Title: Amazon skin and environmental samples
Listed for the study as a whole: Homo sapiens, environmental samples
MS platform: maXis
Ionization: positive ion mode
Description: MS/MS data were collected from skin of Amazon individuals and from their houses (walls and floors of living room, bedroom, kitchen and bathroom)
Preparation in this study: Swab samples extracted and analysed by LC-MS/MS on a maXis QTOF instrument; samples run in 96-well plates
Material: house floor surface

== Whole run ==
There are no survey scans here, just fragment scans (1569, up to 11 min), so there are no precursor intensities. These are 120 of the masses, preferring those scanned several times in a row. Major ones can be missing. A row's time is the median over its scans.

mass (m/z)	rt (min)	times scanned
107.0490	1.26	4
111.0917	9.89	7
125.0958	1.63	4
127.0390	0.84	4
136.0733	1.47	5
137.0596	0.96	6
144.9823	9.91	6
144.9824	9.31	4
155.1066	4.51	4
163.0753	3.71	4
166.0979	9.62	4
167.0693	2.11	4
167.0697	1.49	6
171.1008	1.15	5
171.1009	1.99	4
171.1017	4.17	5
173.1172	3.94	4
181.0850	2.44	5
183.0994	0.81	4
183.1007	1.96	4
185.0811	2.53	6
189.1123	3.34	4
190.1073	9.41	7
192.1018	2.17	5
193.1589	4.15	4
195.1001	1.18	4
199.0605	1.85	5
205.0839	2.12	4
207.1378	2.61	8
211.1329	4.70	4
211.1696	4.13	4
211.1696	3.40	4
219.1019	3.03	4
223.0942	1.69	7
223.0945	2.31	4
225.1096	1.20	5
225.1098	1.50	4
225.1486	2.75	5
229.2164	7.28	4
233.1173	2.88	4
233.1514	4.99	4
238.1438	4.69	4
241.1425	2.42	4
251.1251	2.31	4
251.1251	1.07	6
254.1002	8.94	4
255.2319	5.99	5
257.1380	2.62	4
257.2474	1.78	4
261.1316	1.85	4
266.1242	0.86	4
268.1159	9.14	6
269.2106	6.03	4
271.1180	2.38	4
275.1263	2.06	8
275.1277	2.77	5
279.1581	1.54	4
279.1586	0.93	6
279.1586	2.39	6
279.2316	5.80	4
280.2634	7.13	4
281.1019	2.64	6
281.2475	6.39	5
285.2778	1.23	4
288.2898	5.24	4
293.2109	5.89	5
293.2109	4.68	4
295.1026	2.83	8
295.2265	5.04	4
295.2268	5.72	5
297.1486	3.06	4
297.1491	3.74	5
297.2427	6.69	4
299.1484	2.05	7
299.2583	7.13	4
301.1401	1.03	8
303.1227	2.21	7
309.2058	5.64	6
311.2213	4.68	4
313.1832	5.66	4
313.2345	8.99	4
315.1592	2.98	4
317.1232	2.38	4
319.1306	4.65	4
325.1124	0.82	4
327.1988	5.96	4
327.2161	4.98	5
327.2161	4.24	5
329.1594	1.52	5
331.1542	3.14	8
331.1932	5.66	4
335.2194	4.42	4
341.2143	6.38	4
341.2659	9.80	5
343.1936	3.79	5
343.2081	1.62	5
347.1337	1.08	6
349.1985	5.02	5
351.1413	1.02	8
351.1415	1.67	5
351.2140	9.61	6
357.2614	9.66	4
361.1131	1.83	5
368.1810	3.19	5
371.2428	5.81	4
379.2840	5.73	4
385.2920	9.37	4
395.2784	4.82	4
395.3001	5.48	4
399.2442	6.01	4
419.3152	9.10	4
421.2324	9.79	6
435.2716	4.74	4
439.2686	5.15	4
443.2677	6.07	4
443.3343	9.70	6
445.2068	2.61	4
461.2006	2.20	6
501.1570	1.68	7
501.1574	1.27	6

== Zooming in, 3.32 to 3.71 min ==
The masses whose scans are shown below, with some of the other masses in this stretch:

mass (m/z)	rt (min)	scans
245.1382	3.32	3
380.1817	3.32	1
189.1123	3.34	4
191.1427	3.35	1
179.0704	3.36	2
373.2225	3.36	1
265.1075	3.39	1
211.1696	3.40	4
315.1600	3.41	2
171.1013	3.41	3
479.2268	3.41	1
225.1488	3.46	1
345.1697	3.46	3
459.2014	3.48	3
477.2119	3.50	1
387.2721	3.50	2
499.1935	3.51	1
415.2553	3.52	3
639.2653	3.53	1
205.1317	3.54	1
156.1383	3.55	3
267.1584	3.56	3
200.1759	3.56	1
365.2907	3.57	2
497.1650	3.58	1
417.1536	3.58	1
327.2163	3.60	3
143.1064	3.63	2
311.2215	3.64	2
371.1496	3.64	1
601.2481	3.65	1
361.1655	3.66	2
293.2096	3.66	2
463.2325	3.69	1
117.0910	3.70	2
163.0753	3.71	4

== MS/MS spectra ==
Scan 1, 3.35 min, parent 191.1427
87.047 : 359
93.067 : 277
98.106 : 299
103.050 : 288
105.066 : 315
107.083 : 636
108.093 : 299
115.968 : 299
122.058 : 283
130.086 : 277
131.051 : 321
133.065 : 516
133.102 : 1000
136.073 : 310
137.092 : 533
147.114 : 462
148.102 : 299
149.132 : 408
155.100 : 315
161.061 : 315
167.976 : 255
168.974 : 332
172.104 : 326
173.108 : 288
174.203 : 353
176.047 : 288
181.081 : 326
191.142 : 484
Losses from the precursor: C2H2O to 149.132. Tentative composition C13H19O+. Much of the strong signal is not assigned to this ion.

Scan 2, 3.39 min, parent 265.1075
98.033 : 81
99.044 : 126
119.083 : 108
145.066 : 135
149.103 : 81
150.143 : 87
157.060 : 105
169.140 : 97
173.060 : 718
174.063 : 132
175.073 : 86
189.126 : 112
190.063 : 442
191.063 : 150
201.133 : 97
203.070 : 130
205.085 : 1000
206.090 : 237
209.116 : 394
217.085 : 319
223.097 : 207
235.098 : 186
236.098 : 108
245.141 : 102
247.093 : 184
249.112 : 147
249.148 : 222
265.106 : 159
The ion is C14H17O5+.
Structure candidates for C14H16O5 [M+H]+, most likely first: COC(=O)C=CC=Cc1cc(OC)c(O)c(OC)c1 (0.13) | other (0.87)

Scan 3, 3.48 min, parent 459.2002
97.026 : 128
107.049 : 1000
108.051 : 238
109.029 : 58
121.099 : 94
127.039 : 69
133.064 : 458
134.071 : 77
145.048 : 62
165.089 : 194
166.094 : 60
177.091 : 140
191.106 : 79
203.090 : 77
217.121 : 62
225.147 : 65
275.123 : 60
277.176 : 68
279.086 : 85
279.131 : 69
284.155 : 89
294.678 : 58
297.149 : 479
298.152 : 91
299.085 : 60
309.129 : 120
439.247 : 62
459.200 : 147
Low-mass fragments fit 134.071 C7H8N3+, 109.029 C6H5O2+. Tentative formulas, best first: C23H32NaO8+, score 0.09.

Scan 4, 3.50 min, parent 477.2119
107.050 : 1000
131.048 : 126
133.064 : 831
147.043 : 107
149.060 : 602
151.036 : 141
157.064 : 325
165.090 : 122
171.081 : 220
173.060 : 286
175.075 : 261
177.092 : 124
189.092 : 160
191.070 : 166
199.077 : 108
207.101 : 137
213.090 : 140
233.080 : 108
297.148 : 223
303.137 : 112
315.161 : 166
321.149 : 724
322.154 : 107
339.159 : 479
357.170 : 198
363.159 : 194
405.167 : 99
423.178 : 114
Ion C25H33O9+, likely [M+H]+ of C25H32O9; structure open.

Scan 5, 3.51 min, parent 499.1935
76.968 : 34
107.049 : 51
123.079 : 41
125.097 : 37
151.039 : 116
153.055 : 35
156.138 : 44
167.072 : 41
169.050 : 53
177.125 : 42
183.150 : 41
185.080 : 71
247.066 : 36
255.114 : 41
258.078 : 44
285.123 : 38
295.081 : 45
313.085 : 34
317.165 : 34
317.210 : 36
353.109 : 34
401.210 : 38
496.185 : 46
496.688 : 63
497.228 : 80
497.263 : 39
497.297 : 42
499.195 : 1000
Elutes with scan 4, and together they fit one molecule, C25H32O9, as [M+H]+ there and [M+Na]+ here. That would make the ion C25H32NaO9+.

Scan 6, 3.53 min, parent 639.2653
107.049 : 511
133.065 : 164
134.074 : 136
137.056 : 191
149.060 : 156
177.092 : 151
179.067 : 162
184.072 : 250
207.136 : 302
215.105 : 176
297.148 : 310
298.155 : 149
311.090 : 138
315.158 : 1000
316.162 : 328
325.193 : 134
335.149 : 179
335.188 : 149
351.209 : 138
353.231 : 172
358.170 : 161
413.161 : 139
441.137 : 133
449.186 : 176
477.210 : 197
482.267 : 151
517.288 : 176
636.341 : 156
Losses from the precursor: C6H10O5 to 477.210, C12H20O10 to 315.158. Tentative composition C31H43O14+.

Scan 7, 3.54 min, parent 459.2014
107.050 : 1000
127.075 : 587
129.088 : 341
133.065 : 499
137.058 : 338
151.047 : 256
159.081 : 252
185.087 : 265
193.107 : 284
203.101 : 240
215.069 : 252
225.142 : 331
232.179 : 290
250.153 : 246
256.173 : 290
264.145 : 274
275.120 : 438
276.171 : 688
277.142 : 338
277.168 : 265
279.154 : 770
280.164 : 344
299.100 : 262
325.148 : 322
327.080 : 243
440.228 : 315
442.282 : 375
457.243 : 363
Appears at about the same time as scan 4, and the two masses fit one molecule, C25H32O9, as [M+H]+ there and [M+H-H2O]+ here. So this ion is probably C25H31O8+.

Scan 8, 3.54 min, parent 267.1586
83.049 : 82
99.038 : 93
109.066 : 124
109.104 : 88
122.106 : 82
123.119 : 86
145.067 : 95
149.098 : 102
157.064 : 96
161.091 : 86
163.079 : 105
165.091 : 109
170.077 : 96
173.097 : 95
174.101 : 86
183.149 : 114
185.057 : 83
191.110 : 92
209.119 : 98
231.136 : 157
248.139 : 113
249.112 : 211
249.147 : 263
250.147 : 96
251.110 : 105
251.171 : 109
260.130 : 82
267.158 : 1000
Losses from the precursor: H2O to 249.147, 2 H2O to 231.136. Ion C15H23O4+, likely [M+H]+ of C15H22O4; structure open.

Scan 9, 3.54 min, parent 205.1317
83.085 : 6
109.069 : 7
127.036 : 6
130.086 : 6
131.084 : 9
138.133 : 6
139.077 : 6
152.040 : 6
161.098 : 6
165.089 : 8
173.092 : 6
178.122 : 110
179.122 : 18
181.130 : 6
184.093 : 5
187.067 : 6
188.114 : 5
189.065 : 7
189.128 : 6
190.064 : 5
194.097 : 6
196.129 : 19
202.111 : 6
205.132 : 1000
Losses from the precursor: HCN to 178.122. The ion is C10H18N2NaO+. A better scan would help confirm this.

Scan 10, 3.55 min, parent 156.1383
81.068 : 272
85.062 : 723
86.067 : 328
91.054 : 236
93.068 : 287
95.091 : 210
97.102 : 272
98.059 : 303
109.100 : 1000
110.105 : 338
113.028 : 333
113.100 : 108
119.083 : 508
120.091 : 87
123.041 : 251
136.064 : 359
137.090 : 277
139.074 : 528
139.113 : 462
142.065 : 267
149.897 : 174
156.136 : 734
Low-mass fragments fit 139.113 C9H15O+.

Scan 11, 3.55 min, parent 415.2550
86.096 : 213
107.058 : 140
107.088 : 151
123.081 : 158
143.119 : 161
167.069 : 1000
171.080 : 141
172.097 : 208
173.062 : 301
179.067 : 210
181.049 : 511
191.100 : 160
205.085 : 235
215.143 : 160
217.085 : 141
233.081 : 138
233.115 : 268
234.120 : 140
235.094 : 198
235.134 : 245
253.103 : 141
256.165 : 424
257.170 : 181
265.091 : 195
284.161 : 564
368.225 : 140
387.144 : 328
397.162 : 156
Tentative composition C19H35N4O6+. A better scan would help confirm this.

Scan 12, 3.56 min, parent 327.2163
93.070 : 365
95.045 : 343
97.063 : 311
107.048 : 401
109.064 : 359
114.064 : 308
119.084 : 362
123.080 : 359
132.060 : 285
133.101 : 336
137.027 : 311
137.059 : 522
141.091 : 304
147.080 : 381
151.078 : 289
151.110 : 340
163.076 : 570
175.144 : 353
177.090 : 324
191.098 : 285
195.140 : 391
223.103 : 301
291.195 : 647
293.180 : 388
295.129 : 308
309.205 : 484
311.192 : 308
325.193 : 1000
Losses from the precursor: H2O to 309.205, 2 H2O to 291.195. Tentative composition C18H31O5+. Much of the strong signal is not assigned to this ion.

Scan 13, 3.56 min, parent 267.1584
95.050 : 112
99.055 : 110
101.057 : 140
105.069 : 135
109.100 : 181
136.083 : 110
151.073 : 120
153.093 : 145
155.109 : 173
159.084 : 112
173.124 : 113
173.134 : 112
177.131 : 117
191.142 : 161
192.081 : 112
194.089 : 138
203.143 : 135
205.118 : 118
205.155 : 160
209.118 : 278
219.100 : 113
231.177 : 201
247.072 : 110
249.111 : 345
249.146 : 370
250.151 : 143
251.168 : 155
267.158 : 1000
Losses from the precursor: CH2O2 + H2O to 203.143. Tentative composition C15H23O4+. Much of the strong signal is not assigned to this ion.

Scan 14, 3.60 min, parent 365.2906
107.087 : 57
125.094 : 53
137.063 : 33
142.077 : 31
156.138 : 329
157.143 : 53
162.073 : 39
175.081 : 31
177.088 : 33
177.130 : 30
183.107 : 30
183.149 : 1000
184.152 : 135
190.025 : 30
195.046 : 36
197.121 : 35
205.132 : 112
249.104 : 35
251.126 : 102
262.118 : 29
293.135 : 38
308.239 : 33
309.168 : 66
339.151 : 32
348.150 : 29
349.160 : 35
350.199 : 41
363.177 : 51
The ion is C20H37N4O2+. A better scan would help confirm this.

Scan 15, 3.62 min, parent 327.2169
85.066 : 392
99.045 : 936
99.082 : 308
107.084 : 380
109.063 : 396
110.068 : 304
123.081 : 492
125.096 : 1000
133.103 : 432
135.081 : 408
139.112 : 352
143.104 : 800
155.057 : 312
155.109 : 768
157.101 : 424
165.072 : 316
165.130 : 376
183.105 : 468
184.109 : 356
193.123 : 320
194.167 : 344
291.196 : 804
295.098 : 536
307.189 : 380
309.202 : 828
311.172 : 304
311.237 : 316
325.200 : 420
Losses from the precursor: 2 H2O to 291.196. Tentative composition C18H31O5+.

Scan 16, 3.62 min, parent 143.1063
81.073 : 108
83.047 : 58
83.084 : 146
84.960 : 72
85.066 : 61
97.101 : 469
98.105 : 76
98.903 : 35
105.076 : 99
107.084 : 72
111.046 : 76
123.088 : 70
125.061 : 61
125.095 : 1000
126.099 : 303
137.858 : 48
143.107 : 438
Losses from the precursor: H2O to 125.095, CH2O2 to 97.101, C2H4O2 to 83.084. Ion C8H15O2+, likely [M+H]+ of C8H14O2; structure open. A better scan would help confirm this.
Structure candidates for C8H14O2 [M+H]+, most likely first: gamma-Octanolactone, CCCCC1CCC(=O)O1 (0.09) | 3,6-Octanedione, CCC(=O)CCC(=O)CC (0.04) | 6-methylheptane-2,5-dione, CC(=O)CCC(=O)C(C)C (0.03) | 3-methylheptane-2,6-dione, CC(=O)CCC(C)C(C)=O (0.03) | 2,5-Octanedione, CCCC(=O)CCC(C)=O (0.03) | other (0.78)

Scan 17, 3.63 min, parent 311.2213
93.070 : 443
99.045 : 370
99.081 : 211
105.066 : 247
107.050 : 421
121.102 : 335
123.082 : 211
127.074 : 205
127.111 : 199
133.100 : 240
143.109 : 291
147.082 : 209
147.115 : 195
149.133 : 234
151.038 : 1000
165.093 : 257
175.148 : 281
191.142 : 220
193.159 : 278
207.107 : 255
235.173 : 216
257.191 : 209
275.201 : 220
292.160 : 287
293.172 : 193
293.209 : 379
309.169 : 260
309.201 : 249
Losses from the precursor: H2O to 293.209, 2 H2O to 275.201, 3 H2O to 257.191. Tentative composition C18H31O4+.

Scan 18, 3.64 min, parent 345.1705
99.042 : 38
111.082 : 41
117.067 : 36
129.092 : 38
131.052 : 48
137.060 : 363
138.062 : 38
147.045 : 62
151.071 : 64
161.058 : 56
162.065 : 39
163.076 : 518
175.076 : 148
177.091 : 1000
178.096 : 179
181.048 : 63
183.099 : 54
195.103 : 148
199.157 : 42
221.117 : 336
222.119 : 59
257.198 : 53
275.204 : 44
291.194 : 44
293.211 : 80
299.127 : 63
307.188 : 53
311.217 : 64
Ion C20H25O5+, likely [M+H]+ of C20H24O5; structure open.

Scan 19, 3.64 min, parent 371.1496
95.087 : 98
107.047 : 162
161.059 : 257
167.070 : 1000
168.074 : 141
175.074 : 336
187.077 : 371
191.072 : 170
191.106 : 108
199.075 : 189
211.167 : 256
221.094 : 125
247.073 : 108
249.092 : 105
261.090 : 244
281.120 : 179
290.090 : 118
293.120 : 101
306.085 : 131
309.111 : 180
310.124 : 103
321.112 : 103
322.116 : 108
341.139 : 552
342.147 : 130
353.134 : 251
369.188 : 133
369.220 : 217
Losses from the precursor: CH2O to 341.139.

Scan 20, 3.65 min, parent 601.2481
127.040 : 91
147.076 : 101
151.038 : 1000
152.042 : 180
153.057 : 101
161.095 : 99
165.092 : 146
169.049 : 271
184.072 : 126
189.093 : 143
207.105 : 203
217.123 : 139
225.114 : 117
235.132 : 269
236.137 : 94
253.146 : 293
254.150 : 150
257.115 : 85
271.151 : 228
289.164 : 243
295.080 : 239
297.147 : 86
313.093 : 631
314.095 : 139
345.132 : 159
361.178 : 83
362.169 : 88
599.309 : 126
Low-mass fragments fit 147.076 C5H11N2O3+, 127.040 C6H7O3+.

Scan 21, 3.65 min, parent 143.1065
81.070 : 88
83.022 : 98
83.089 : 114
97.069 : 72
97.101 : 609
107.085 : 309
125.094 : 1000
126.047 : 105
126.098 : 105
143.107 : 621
Losses from the precursor: 2 H2O to 107.085, CH2O2 to 97.101. The ion is C8H15O2+. A better scan would help confirm this.

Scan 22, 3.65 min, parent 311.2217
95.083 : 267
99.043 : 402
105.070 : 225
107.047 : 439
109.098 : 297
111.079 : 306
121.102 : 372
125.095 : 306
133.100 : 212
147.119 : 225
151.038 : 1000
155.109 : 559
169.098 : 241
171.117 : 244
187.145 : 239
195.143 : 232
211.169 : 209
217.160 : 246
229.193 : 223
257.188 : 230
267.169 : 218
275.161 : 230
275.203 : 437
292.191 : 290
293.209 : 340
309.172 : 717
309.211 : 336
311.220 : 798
Tentative composition C18H31O4+. Much of the strong signal is not assigned to this ion.

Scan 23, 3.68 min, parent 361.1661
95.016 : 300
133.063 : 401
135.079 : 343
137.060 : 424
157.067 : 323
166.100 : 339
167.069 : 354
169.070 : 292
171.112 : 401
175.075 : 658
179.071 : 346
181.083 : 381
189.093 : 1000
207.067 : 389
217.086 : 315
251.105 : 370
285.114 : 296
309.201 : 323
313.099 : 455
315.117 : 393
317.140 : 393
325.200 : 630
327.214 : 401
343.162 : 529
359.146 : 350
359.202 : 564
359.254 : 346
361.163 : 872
Tentative composition C20H25O6+. A better scan would help confirm this. Much of the strong signal is not assigned to this ion.

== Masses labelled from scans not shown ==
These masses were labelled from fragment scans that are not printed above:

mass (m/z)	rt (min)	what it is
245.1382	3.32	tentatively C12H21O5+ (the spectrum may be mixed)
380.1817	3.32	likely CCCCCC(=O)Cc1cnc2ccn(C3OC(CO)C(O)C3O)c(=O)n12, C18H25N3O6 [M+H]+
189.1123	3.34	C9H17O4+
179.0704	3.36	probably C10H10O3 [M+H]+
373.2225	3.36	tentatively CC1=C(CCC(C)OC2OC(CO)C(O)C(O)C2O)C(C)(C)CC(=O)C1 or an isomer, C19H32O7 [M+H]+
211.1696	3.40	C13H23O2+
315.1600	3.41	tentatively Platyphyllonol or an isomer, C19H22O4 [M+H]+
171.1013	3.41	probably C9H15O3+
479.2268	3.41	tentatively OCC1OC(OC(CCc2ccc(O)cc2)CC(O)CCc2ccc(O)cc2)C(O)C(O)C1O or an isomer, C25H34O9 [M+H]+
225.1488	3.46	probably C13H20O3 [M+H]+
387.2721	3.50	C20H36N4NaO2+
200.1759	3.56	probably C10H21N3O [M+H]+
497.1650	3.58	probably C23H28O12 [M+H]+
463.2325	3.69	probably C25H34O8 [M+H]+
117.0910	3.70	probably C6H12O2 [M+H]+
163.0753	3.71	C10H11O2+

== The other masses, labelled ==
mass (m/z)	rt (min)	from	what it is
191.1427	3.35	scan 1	tentatively C13H19O+ (the spectrum may be mixed)
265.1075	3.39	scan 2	C14H17O5+
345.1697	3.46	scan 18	probably C20H24O5 [M+H]+
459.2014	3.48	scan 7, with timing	probably [M+H-H2O]+ of the molecule that gives 477.2119 (C25H32O9)
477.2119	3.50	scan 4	probably C25H32O9 [M+H]+
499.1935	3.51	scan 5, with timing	probably [M+Na]+ of the molecule that gives 477.2119 (C25H32O9)
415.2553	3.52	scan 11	tentatively C19H35N4O6+
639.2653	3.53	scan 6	tentatively C31H43O14+
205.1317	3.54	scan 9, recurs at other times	probably C10H18N2NaO+ (perhaps background, or a peak's tail)
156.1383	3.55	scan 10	not assigned
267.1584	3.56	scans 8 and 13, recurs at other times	probably C15H22O4 [M+H]+ (perhaps background, or a peak's tail)
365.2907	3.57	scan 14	probably C20H37N4O2+
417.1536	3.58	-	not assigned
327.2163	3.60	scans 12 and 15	tentatively C18H31O5+ (the spectrum may be mixed)
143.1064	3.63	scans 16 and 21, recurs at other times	probably C8H14O2 [M+H]+ (perhaps background, or a peak's tail)
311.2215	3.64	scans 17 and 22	tentatively C18H31O4+
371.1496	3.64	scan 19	not assigned
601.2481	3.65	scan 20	not assigned
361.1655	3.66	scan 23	tentatively C20H25O6+ (the spectrum may be mixed)
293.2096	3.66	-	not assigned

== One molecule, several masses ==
- At 3.50 min, 3 masses probably come from one molecule, C25H32O9: 477.2119 [M+H]+, 499.1935 [M+Na]+ and 459.2014 [M+H-H2O]+.